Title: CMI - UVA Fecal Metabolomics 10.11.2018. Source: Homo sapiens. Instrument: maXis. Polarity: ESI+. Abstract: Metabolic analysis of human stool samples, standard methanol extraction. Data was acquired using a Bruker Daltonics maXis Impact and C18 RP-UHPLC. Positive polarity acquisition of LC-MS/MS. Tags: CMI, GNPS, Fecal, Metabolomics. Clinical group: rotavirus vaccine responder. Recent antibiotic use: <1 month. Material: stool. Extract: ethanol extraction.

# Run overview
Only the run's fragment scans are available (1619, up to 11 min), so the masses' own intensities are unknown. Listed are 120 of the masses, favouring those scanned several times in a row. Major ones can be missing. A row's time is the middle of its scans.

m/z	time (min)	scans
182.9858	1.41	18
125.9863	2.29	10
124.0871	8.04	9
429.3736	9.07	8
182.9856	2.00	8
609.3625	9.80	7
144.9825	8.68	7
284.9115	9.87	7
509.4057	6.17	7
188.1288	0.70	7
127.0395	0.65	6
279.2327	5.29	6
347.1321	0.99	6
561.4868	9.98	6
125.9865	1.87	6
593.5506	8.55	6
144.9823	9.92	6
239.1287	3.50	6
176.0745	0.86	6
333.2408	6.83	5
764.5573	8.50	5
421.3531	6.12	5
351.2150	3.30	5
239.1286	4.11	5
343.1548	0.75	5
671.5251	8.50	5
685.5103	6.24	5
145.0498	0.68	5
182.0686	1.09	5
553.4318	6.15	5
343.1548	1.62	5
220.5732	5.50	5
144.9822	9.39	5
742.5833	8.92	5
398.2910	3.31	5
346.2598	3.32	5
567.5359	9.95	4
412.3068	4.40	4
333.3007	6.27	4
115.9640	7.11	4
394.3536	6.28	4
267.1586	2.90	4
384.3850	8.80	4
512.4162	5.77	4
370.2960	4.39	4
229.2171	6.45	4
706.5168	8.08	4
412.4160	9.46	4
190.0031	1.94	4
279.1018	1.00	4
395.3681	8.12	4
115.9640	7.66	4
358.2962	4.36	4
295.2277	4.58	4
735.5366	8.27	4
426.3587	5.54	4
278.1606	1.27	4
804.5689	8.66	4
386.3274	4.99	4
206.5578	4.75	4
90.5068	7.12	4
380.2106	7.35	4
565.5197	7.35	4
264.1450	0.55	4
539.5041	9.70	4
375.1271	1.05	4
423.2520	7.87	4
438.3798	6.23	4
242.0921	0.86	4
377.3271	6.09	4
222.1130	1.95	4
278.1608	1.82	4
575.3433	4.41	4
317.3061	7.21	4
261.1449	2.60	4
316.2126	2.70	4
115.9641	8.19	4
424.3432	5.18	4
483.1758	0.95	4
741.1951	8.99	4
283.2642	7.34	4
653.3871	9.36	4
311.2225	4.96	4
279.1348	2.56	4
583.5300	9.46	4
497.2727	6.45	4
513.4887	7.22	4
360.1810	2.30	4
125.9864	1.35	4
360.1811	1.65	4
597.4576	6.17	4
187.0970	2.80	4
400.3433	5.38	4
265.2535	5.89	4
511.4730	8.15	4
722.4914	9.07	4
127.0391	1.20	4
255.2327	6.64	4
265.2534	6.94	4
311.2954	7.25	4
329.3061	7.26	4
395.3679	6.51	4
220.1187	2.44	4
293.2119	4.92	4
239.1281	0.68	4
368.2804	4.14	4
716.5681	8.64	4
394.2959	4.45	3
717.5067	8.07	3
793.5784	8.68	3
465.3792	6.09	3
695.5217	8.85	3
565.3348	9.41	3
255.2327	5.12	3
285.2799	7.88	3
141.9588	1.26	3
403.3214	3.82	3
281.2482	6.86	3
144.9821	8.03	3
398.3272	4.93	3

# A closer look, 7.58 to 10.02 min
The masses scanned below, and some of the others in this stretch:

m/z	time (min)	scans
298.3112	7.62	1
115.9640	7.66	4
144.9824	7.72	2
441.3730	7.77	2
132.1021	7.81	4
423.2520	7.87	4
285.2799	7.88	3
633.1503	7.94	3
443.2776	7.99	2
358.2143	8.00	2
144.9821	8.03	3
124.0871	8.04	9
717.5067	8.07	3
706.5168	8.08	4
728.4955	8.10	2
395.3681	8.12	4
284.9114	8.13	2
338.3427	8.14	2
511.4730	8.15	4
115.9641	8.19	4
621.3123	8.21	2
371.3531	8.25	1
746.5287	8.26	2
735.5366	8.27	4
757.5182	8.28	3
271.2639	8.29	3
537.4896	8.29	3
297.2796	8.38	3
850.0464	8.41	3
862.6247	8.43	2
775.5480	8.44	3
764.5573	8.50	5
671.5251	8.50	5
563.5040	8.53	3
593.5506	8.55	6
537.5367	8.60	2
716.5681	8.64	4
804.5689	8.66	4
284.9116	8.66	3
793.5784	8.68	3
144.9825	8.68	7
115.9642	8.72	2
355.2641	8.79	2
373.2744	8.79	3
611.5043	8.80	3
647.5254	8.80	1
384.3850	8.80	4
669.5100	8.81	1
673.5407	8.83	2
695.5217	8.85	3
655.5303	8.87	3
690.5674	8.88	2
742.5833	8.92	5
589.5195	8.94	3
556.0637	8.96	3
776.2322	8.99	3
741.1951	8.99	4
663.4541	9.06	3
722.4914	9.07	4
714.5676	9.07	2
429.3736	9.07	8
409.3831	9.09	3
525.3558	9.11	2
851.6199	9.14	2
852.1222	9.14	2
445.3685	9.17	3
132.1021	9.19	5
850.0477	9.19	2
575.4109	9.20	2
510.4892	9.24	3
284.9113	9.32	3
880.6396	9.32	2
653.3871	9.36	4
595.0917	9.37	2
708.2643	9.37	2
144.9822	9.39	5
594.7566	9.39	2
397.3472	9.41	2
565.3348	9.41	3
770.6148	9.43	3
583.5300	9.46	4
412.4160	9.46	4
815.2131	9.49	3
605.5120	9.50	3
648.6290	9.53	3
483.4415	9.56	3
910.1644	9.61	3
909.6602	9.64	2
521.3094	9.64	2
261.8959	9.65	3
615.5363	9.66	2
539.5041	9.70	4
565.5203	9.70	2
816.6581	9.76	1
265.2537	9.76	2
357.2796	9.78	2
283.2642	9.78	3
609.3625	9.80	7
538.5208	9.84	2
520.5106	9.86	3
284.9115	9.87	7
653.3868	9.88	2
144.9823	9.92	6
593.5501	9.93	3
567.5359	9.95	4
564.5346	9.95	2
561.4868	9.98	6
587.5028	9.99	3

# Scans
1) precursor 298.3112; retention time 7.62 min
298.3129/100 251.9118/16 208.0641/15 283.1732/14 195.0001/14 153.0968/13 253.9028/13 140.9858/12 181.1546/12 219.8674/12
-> No confident formula. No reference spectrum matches.

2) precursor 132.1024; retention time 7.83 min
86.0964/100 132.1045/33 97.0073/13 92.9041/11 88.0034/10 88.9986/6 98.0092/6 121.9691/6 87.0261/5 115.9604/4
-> Likely formula C6H13NO2 ([M+H]+, ion C6H14NO2+).
Fragment ions: 86.0964 C5H12N+
Structure candidates for C6H13NO2 [M+H]+, most likely first: Leucine, CC(C)CC(N)C(=O)O, p=0.13 | Isoleucine, CCC(C)C(N)C(=O)O, p=0.06 | Norleucine, CCCCC(N)C(=O)O, p=0.04 | none of these, p=0.77

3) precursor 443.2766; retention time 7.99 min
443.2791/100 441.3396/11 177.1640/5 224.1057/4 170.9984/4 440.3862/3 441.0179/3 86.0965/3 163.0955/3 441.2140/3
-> By mass alone: 86.0965 C5H12N+. Commonly read as 86.0965 (leucine or isoleucine immonium), though other structures fit. No confident formula. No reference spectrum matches.

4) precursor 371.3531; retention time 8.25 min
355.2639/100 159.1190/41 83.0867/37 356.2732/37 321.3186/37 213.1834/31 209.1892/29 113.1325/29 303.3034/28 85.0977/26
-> Composition C23H47O3+; not identified further. This scan alone may not settle the call. Some main peaks are unassigned, so the spectrum may be mixed.

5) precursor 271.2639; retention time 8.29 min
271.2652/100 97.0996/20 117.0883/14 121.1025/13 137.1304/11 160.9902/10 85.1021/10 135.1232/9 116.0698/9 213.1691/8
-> No confident formula. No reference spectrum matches.

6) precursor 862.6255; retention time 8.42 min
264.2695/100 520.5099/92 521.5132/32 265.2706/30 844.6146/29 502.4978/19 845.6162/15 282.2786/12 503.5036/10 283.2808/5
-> C46H87NO13, seen as [M+H]+: Hex2Cer 18:1;O2/16:0.
Fragment ions: 264.2695 C18H34N+ | 282.2786 C18H36NO+ | 502.4978 C34H64NO+ | 520.5099 C34H66NO2+ | 844.6146 C46H86NO12+

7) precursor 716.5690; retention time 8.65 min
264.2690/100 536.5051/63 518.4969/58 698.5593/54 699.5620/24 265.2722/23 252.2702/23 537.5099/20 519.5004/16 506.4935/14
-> Likely formula C40H77NO9 ([M+H]+, ion C40H78NO9+). Class: Sphingolipids.
Fragment ions: 264.2690 C18H34N+ | 506.4935 C33H64NO2+ | 536.5051 C34H66NO3+

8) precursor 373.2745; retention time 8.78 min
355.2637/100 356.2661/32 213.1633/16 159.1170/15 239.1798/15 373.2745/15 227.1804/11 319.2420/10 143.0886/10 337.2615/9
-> Composition C24H37O3+; not identified further. Class: Steroids and steroid derivatives. May be an in-source fragment.
Fragment ions: 159.1170 C12H15+ | 213.1633 C16H21+ | 227.1804 C17H23+ | 239.1798 C18H23+ | 319.2420 C24H31+ | 355.2637 C24H35O2+ | 373.2745 C24H37O3+ (precursor)

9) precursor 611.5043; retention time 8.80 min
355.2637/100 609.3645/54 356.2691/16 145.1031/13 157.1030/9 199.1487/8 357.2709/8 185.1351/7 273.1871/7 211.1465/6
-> Composition C40H67O4+; not identified further. Class: Steroids and steroid derivatives.
Fragment ions: 199.1487 C15H19+ | 355.2637 C24H35O2+

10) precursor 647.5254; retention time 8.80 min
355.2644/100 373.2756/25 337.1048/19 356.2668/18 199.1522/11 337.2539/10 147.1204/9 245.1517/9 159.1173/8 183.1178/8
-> Likely formula C40H70O6 ([M+H]+, ion C40H71O6+). Class: Steroids and steroid derivatives.
Fragment ions: 159.1173 C12H15+ | 183.1178 C14H15+ | 355.2644 C24H35O2+
Structure candidates for C40H70O6 [M+H]+, most likely first: CCCCCCCCCCCCCCCC(=O)OC1CCC2(C)C(C1)CC(O)C1C2CC(O)C2(C)C(C(C)CCC(=O)O)CCC12, p=0.48 | none of these, p=0.52

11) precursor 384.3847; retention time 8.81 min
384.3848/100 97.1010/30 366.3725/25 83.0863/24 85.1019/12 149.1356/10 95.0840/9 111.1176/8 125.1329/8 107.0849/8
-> Composition C24H50NO2+; not identified further.
Fragment ions: 83.0863 C6H11+ | 85.1019 C6H13+ | 97.1010 C7H13+ | 107.0849 C8H11+ | 111.1176 C8H15+ | 125.1329 C9H17+ | 366.3725 C24H48NO+ | 384.3848 C24H50NO2+ (precursor)

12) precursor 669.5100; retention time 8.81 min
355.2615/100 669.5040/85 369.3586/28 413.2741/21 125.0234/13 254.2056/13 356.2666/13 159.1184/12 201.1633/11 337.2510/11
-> Elutes with scan 10, and together they fit one molecule, C40H70O6, as [M+H]+ there and [M+Na]+ here. That would make the ion C40H70NaO6+.
Fragment ions: 125.0234 C6H5O3+ | 201.1633 C15H21+ | 337.2510 C22H34NaO+ | 355.2615 C22H36NaO2+ | 669.5040 C40H70NaO6+ (precursor)

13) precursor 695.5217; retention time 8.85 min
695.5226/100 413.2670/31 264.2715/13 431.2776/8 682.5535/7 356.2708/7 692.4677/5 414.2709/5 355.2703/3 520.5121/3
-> Likely CCCCCCCCC=CCCCCCCCC(=O)OC1CCC2(C)C(C1)CC(O)C1C2CC(O)C2(C)C(C(C)CCC(=O)O)CCC12 or a close isomer (C42H72O6, [M+Na]+). Class: Steroids and steroid derivatives. This ion alone may not settle the call.
Fragment ions: 356.2708 C24H36O2+• | 413.2670 C24H38NaO4+ | 431.2776 C24H40NaO5+ | 695.5226 C42H72NaO6+ (precursor)

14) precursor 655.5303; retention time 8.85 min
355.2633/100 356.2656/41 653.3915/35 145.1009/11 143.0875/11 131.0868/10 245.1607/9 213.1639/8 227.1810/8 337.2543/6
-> Best ion formula, uncertain: C42H71O5+. This ion alone may not settle the call.
Fragment ions: 145.1009 C11H13+ | 213.1639 C16H21+ | 355.2633 C24H35O2+

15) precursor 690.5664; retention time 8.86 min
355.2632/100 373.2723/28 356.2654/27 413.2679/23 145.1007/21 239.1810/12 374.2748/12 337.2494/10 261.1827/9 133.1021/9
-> Appears at about the same time as scan 13, and the two masses fit one molecule, C42H72O6, as [M+Na]+ there and [M+NH4]+ here. From this scan alone: By mass alone: 145.1007 C11H13+. No confident formula. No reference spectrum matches.

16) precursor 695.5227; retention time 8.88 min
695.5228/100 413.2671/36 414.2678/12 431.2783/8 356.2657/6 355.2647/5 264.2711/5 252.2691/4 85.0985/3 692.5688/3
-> [M+Na]+ of C42H72O6; a weak lead is CCCCCCCCC=CCCCCCCCC(=O)OC1CCC2(C)C(C1)CC(O)C1C2CC(O)C2(C)C(C(C)CCC(=O)O)CCC12 or something close to it.
Fragment ions: 413.2671 C24H38NaO4+ | 695.5228 C42H72NaO6+ (precursor)
Structure candidates for C42H72O6 [M+Na]+, most likely first: CCCCCCCCC=CCCCCCCCC(=O)OC1CCC2(C)C(C1)CC(O)C1C2CC(O)C2(C)C(C(C)CCC(=O)O)CCC12, p=0.15 | none of these, p=0.85

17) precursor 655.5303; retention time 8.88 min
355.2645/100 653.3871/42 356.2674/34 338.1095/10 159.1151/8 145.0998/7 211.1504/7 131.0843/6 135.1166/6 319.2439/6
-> Likely formula C42H70O5 ([M+H]+, ion C42H71O5+).

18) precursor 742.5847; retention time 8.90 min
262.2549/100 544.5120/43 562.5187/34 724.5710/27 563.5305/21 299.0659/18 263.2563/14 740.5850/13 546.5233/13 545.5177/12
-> Composition C42H80NO9+; not identified further. This scan alone may not settle the call.

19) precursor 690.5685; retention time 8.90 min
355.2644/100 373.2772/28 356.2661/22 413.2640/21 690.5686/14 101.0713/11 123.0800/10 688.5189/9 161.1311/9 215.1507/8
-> Comes out with scan 13, and the two masses fit one molecule, C42H72O6, as [M+Na]+ there and [M+NH4]+ here. That would make the ion C42H76NO6+.
Fragment ions: 123.0800 C8H11O+ | 355.2644 C24H35O2+ | 373.2772 C27H35N+• | 690.5686 C42H76NO6+ (precursor)

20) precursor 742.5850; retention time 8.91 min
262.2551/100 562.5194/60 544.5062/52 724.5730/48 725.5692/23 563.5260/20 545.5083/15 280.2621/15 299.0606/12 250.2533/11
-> Composition C42H80NO9+; not identified further.
Fragment ions: 250.2533 C17H32N+ | 562.5194 C36H68NO3+ | 724.5730 C42H78NO8+

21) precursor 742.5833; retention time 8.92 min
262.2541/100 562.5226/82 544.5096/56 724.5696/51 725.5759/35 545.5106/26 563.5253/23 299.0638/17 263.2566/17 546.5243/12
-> Composition C42H80NO9+; not identified further.

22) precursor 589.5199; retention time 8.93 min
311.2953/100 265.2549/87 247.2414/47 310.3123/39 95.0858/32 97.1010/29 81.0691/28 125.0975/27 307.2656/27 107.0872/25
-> Composition C38H69O4+; not identified further.

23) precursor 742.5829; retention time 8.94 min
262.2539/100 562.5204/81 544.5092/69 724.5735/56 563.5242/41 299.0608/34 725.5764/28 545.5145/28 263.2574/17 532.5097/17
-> Likely formula C42H79NO9 ([M+H]+, ion C42H80NO9+). Class: Sphingolipids.
Fragment ions: 262.2539 C18H32N+ | 532.5097 C35H66NO2+ | 544.5092 C36H66NO2+ | 562.5204 C36H68NO3+ | 724.5735 C42H78NO8+

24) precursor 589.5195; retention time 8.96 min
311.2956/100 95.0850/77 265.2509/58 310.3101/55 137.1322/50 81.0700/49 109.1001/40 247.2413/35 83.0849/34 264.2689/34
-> Best ion formula, uncertain: C38H69O4+.

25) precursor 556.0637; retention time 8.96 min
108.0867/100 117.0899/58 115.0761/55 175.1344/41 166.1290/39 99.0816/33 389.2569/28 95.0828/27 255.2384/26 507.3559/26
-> Best ion formula, uncertain: C22H18Cl2F6N3O3+. This scan alone may not settle the call. Some main peaks are unassigned, so the spectrum may be mixed.

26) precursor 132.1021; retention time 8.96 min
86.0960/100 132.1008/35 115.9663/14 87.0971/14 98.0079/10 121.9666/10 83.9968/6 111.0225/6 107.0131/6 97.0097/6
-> Likely formula C6H13NO2 ([M+H]+, ion C6H14NO2+). Class: Carboxylic acids and derivatives. This scan alone may not settle the call.
Fragment ions: 86.0960 C5H12N+ | 132.1008 C6H14NO2+ (precursor)
Structure candidates for C6H13NO2 [M+H]+, most likely first: Leucine, CC(C)CC(N)C(=O)O, p=0.47 | Isoleucine, CCC(C)C(N)C(=O)O, p=0.06 | none of these, p=0.47

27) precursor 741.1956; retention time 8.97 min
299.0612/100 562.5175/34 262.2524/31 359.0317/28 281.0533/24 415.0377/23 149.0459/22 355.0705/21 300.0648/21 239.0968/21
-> By mass alone: 149.0459 C6H5N4O+. No confident formula. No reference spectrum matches.

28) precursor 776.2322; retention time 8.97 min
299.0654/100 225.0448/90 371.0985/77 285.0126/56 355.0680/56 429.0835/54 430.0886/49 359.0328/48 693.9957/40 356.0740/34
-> Likely siloxane background ion. This scan alone may not settle the call.

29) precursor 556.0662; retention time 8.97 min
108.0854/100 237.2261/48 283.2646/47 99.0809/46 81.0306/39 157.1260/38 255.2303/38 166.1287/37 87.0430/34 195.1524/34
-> By mass alone: 99.0809 C6H11O+. No confident formula. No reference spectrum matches.

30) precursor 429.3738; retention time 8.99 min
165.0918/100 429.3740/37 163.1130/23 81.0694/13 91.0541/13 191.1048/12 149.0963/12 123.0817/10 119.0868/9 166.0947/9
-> Composition C29H49O2+; not identified further.
Fragment ions: 81.0694 C6H9+ | 91.0541 C7H7+ | 149.0963 C10H13O+ | 165.0918 C10H13O2+ | 429.3740 C29H49O2+ (precursor)

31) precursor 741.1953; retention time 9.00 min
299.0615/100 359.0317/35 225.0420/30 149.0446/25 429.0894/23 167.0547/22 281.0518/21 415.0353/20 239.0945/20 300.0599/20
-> By mass alone: 149.0446 C5H9O5+. No confident formula. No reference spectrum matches.

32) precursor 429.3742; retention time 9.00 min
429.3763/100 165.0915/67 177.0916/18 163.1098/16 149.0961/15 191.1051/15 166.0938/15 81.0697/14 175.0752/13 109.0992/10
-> Formula candidates: C29H49O2+, score 0.73. If C29H49O2+: assigned product ions: 177.0916 C11H13O2+, 175.0752 C11H11O2+, 165.0915 C10H13O2+, 149.0961 C10H13O+, 81.0697 C6H9+. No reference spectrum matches.

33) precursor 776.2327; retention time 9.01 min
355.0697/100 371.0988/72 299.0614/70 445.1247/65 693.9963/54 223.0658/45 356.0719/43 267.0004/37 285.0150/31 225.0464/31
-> Likely siloxane background ion. This scan alone may not settle the call.

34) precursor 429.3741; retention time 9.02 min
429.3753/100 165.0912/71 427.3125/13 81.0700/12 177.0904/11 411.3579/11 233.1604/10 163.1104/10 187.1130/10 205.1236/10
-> Composition C29H49O2+; not identified further.
Fragment ions: 81.0700 C6H9+ | 165.0912 C10H13O2+ | 177.0904 C11H13O2+ | 429.3753 C29H49O2+ (precursor)

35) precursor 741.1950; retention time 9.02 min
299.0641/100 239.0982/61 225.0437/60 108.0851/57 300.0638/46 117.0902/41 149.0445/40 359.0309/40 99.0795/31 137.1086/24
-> By mass alone: 149.0445 C5H9O5+. No confident formula. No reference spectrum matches.

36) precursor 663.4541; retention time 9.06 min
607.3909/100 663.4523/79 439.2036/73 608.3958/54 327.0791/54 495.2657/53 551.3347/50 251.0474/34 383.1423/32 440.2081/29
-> [M+H]+ of C42H63O4P, probably Tris(2,4-di-tert-butylphenyl)phosphate, CC(C)(C)c1ccc(OP(=O)(Oc2ccc(C(C)(C)C)cc2C(C)(C)C)Oc2ccc(C(C)(C)C)cc2C(C)(C)C)c(C(C)(C)C)c1. Class: Organic phosphoric acids and derivatives.
Fragment ions: 251.0474 C12H12O4P+ | 327.0791 C18H16O4P+ | 439.2036 C26H32O4P+ | 495.2657 C30H40O4P+ | 607.3909 C38H56O4P+ | 663.4523 C42H64O4P+ (precursor)
Structure candidates for C42H63O4P [M+H]+, most likely first: Tris(2,4-di-tert-butylphenyl)phosphate, CC(C)(C)c1ccc(OP(=O)(Oc2ccc(C(C)(C)C)cc2C(C)(C)C)Oc2ccc(C(C)(C)C)cc2C(C)(C)C)c(C(C)(C)C)c1, p=0.77 | none of these, p=0.23

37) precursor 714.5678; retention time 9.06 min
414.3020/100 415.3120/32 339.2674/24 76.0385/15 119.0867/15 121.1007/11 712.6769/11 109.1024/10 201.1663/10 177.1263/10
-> Likely formula C44H75NO6 ([M+H]+, ion C44H76NO6+).

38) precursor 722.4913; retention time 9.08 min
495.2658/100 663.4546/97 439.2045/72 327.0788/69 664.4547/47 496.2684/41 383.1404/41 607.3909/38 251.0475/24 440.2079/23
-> Best ion formula, uncertain: C44H69NO5P+.
Fragment ions: 251.0475 C12H12O4P+ | 327.0788 C18H16O4P+ | 383.1404 C22H24O4P+ | 439.2045 C26H32O4P+ | 495.2658 C30H40O4P+ | 607.3909 C38H56O4P+ | 663.4546 C42H64O4P+

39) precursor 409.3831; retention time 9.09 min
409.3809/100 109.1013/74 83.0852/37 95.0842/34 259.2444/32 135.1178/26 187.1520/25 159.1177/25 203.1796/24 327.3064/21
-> Best ion formula, uncertain: C30H49+.

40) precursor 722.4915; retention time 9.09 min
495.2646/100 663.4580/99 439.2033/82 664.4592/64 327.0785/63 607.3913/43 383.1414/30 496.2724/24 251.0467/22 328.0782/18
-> Best ion formula, uncertain: C44H69NO5P+.
Fragment ions: 251.0467 C12H12O4P+ | 327.0785 C18H16O4P+ | 383.1414 C22H24O4P+ | 439.2033 C26H32O4P+ | 495.2646 C30H40O4P+ | 496.2724 C30H41O4P+• | 607.3913 C38H56O4P+ | 664.4592 C42H65O4P+•

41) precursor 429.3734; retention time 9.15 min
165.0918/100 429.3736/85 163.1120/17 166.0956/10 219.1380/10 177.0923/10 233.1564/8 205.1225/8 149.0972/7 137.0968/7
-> Composition C29H49O2+; not identified further.
Fragment ions: 137.0968 C9H13O+ | 163.1120 C11H15O+ | 165.0918 C10H13O2+ | 205.1225 C13H17O2+ | 219.1380 C14H19O2+ | 429.3736 C29H49O2+ (precursor)
Structure candidates for C29H48O2 [M+H]+, most likely first: Cc1c(C)c2c(c(C)c1O)CCC(C)(C=CCC(C)CCCC(C)CCCC(C)C)O2, p=0.26 | none of these, p=0.74

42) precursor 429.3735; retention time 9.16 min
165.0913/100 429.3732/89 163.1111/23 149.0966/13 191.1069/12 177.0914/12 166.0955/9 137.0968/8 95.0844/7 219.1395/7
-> Composition C29H49O2+; not identified further. Class: Prenol lipids.
Fragment ions: 137.0968 C9H13O+ | 149.0966 C10H13O+ | 163.1111 C11H15O+ | 165.0913 C10H13O2+ | 177.0914 C11H13O2+ | 191.1069 C12H15O2+ | 429.3732 C29H49O2+ (precursor)
Structure candidates for C29H48O2 [M+H]+, most likely first: Cc1c(C)c2c(c(C)c1O)CCC(C)(C=CCC(C)CCCC(C)CCCC(C)C)O2, p=0.26 | none of these, p=0.74

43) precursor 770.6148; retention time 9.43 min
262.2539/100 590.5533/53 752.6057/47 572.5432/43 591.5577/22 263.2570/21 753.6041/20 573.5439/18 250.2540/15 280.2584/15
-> Likely formula C44H83NO9 ([M+H]+, ion C44H84NO9+). Class: Sphingolipids.
Fragment ions: 262.2539 C18H32N+ | 752.6057 C44H82NO8+

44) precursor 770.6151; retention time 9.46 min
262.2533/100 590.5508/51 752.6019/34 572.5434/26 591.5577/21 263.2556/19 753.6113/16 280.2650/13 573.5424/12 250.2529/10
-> Likely formula C44H83NO9 ([M+H]+, ion C44H84NO9+). Class: Sphingolipids.
Fragment ions: 250.2529 C17H32N+ | 262.2533 C18H32N+ | 590.5508 C38H72NO3+ | 752.6019 C44H82NO8+ | 753.6113 C44H83NO8+•

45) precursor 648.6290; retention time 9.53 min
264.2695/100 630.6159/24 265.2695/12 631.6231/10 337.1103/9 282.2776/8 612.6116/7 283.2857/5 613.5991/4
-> Fragments are those of a ceramide. Mass fits Cer 18:1;O2/24:1, C42H81NO3, as [M+H]+.
Fragment ions: 264.2695 C18H34N+

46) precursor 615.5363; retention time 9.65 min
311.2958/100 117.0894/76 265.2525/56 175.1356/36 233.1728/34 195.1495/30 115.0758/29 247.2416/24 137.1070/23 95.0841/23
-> Best ion formula, uncertain: C40H71O4+.

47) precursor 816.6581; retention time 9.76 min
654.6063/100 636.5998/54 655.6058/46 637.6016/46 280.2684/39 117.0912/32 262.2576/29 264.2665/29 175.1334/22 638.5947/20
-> Best ion formula, uncertain: C46H90NO10+.

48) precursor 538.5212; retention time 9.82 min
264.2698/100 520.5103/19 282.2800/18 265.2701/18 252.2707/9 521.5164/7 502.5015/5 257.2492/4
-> The fragments point to ceramide: Cer 18:1;O2/16:0, C34H67NO3, [M+H]+. Double-bond positions are not determined.
Fragment ions: 282.2800 C18H36NO+ | 520.5103 C34H66NO2+

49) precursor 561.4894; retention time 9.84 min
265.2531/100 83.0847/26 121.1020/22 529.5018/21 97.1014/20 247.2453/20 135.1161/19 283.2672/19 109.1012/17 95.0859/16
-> Composition C36H65O4+; not identified further.
Fragment ions: 83.0847 C6H11+ | 95.0859 C7H11+ | 97.1014 C7H13+ | 109.1012 C8H13+ | 121.1020 C9H13+ | 135.1161 C10H15+ | 265.2531 C18H33O+

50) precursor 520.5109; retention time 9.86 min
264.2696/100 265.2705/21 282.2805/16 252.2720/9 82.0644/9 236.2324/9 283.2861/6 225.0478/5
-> Appears at about the same time as scan 48, and together they fit one molecule, C34H67NO3, as [M+H]+ there and [M+H-H2O]+ here. That would make the ion C34H66NO2+.
Fragment ions: 82.0644 C5H8N+ | 264.2696 C18H34N+

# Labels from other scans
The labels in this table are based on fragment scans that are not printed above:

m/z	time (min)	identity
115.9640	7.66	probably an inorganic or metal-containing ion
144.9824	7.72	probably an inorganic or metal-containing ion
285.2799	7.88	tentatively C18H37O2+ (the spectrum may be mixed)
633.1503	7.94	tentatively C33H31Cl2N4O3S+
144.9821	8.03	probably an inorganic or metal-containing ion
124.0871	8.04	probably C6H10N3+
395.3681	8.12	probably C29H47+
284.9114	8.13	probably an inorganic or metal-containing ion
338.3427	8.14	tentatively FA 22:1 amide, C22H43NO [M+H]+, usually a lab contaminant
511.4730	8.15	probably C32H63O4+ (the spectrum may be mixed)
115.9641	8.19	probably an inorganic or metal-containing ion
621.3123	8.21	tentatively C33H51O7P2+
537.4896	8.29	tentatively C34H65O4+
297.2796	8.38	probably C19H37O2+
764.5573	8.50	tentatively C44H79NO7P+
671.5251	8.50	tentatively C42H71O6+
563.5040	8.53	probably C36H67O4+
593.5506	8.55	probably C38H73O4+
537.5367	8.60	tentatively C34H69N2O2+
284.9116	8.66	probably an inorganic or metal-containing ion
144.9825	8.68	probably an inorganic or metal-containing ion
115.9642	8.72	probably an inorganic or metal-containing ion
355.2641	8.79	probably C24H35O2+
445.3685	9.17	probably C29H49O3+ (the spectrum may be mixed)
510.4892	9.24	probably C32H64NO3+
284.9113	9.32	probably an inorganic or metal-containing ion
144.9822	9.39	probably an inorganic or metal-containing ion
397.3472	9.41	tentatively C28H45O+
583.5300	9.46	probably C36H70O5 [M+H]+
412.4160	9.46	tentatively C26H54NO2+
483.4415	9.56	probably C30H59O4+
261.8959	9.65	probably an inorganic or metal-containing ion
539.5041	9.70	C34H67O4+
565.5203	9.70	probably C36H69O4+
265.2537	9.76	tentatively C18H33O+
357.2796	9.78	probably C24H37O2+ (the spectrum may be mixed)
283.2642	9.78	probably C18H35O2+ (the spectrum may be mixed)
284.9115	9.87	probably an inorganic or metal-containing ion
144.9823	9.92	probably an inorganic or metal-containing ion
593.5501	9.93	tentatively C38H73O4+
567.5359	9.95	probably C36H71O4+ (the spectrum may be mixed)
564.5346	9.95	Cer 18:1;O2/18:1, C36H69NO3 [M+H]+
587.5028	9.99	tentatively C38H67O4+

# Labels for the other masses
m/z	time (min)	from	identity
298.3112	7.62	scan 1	unassigned
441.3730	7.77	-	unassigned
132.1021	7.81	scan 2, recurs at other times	probably C6H13NO2 [M+H]+ (perhaps background, or a peak's tail)
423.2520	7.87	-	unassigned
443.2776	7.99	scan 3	unassigned
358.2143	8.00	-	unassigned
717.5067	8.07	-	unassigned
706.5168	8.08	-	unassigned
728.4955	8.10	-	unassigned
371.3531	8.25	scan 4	probably C23H47O3+ (the spectrum may be mixed)
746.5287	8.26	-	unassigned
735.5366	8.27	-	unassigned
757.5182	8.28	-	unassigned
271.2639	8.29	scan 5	unassigned
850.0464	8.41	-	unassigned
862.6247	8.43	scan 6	putatively Hex2Cer 18:1;O2/16:0, C46H87NO13 [M+H]+
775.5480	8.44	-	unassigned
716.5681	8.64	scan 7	probably C40H77NO9 [M+H]+
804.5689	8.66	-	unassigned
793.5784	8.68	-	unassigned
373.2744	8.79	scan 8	C24H37O3+
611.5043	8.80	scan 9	C40H67O4+
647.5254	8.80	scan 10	probably C40H70O6 [M+H]+
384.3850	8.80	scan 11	C24H50NO2+
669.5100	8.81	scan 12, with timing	probably [M+Na]+ of the molecule that gives 647.5254 (C40H70O6)
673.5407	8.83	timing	probably [M+H]+ of the molecule that gives 695.5217 (C42H72O6)
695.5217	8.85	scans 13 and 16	likely CCCCCCCCC=CCCCCCCCC(=O)OC1CCC2(C)C(C1)CC(O)C1C2CC(O)C2(C)C(C(C)CCC(=O)O)CCC12 or an isomer, C42H72O6 [M+Na]+
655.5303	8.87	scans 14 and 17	probably C42H70O5 [M+H]+
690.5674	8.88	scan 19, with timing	probably [M+NH4]+ of the molecule that gives 695.5217 (C42H72O6)
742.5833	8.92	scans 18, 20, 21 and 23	probably C42H79NO9 [M+H]+
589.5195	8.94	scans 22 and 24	probably C38H69O4+
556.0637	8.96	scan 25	tentatively C22H18Cl2F6N3O3+ (the spectrum may be mixed)
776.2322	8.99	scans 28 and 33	probably a siloxane background ion
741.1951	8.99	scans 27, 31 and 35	unassigned
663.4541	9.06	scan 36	likely Tris(2,4-di-tert-butylphenyl)phosphate, C42H63O4P [M+H]+, usually a lab contaminant
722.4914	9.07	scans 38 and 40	tentatively C44H69NO5P+
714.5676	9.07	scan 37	probably C44H75NO6 [M+H]+
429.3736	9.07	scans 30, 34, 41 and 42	C29H49O2+
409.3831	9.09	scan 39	tentatively C30H49+
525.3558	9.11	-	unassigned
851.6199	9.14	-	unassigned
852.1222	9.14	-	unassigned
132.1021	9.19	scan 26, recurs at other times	probably C6H13NO2 [M+H]+ (perhaps background, or a peak's tail)
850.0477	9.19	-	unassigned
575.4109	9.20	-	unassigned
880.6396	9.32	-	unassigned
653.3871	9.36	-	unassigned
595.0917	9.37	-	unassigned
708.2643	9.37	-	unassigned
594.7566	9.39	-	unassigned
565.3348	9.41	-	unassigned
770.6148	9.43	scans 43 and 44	probably C44H83NO9 [M+H]+
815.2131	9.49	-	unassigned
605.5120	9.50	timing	probably [M+Na]+ of the molecule that gives 583.5300 (C36H70O5)
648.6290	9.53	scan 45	Cer 18:1;O2/24:1, C42H81NO3 [M+H]+
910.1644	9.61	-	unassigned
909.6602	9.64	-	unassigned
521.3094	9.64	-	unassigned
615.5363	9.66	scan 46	tentatively C40H71O4+
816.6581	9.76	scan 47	tentatively C46H90NO10+
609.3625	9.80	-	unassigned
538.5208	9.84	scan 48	Cer 18:1;O2/16:0, C34H67NO3 [M+H]+
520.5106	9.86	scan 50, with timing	probably [M+H-H2O]+ of the molecule that gives 538.5208 (Cer 18:1;O2/16:0)
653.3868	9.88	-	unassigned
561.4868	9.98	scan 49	C36H65O4+

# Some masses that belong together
- At 8.80 min, 2 masses probably come from one molecule, C40H70O6: 647.5254 [M+H]+ and 669.5100 [M+Na]+.
- At 8.85 min, 3 masses probably come from one molecule, likely CCCCCCCCC=CCCCCCCCC(=O)OC1CCC2(C)C(C1)CC(O)C1C2CC(O)C2(C)C(C(C)CCC(=O)O)CCC12 or an isomer (C42H72O6): 695.5217 [M+Na]+, 673.5407 [M+H]+ and 690.5674 [M+NH4]+.
- At 9.46 min, 2 masses probably come from one molecule, C36H70O5: 583.5300 [M+H]+ and 605.5120 [M+Na]+.
- At 9.84 min, 2 masses probably come from one molecule, Cer 18:1;O2/16:0 (C34H67NO3): 538.5208 [M+H]+ and 520.5106 [M+H-H2O]+.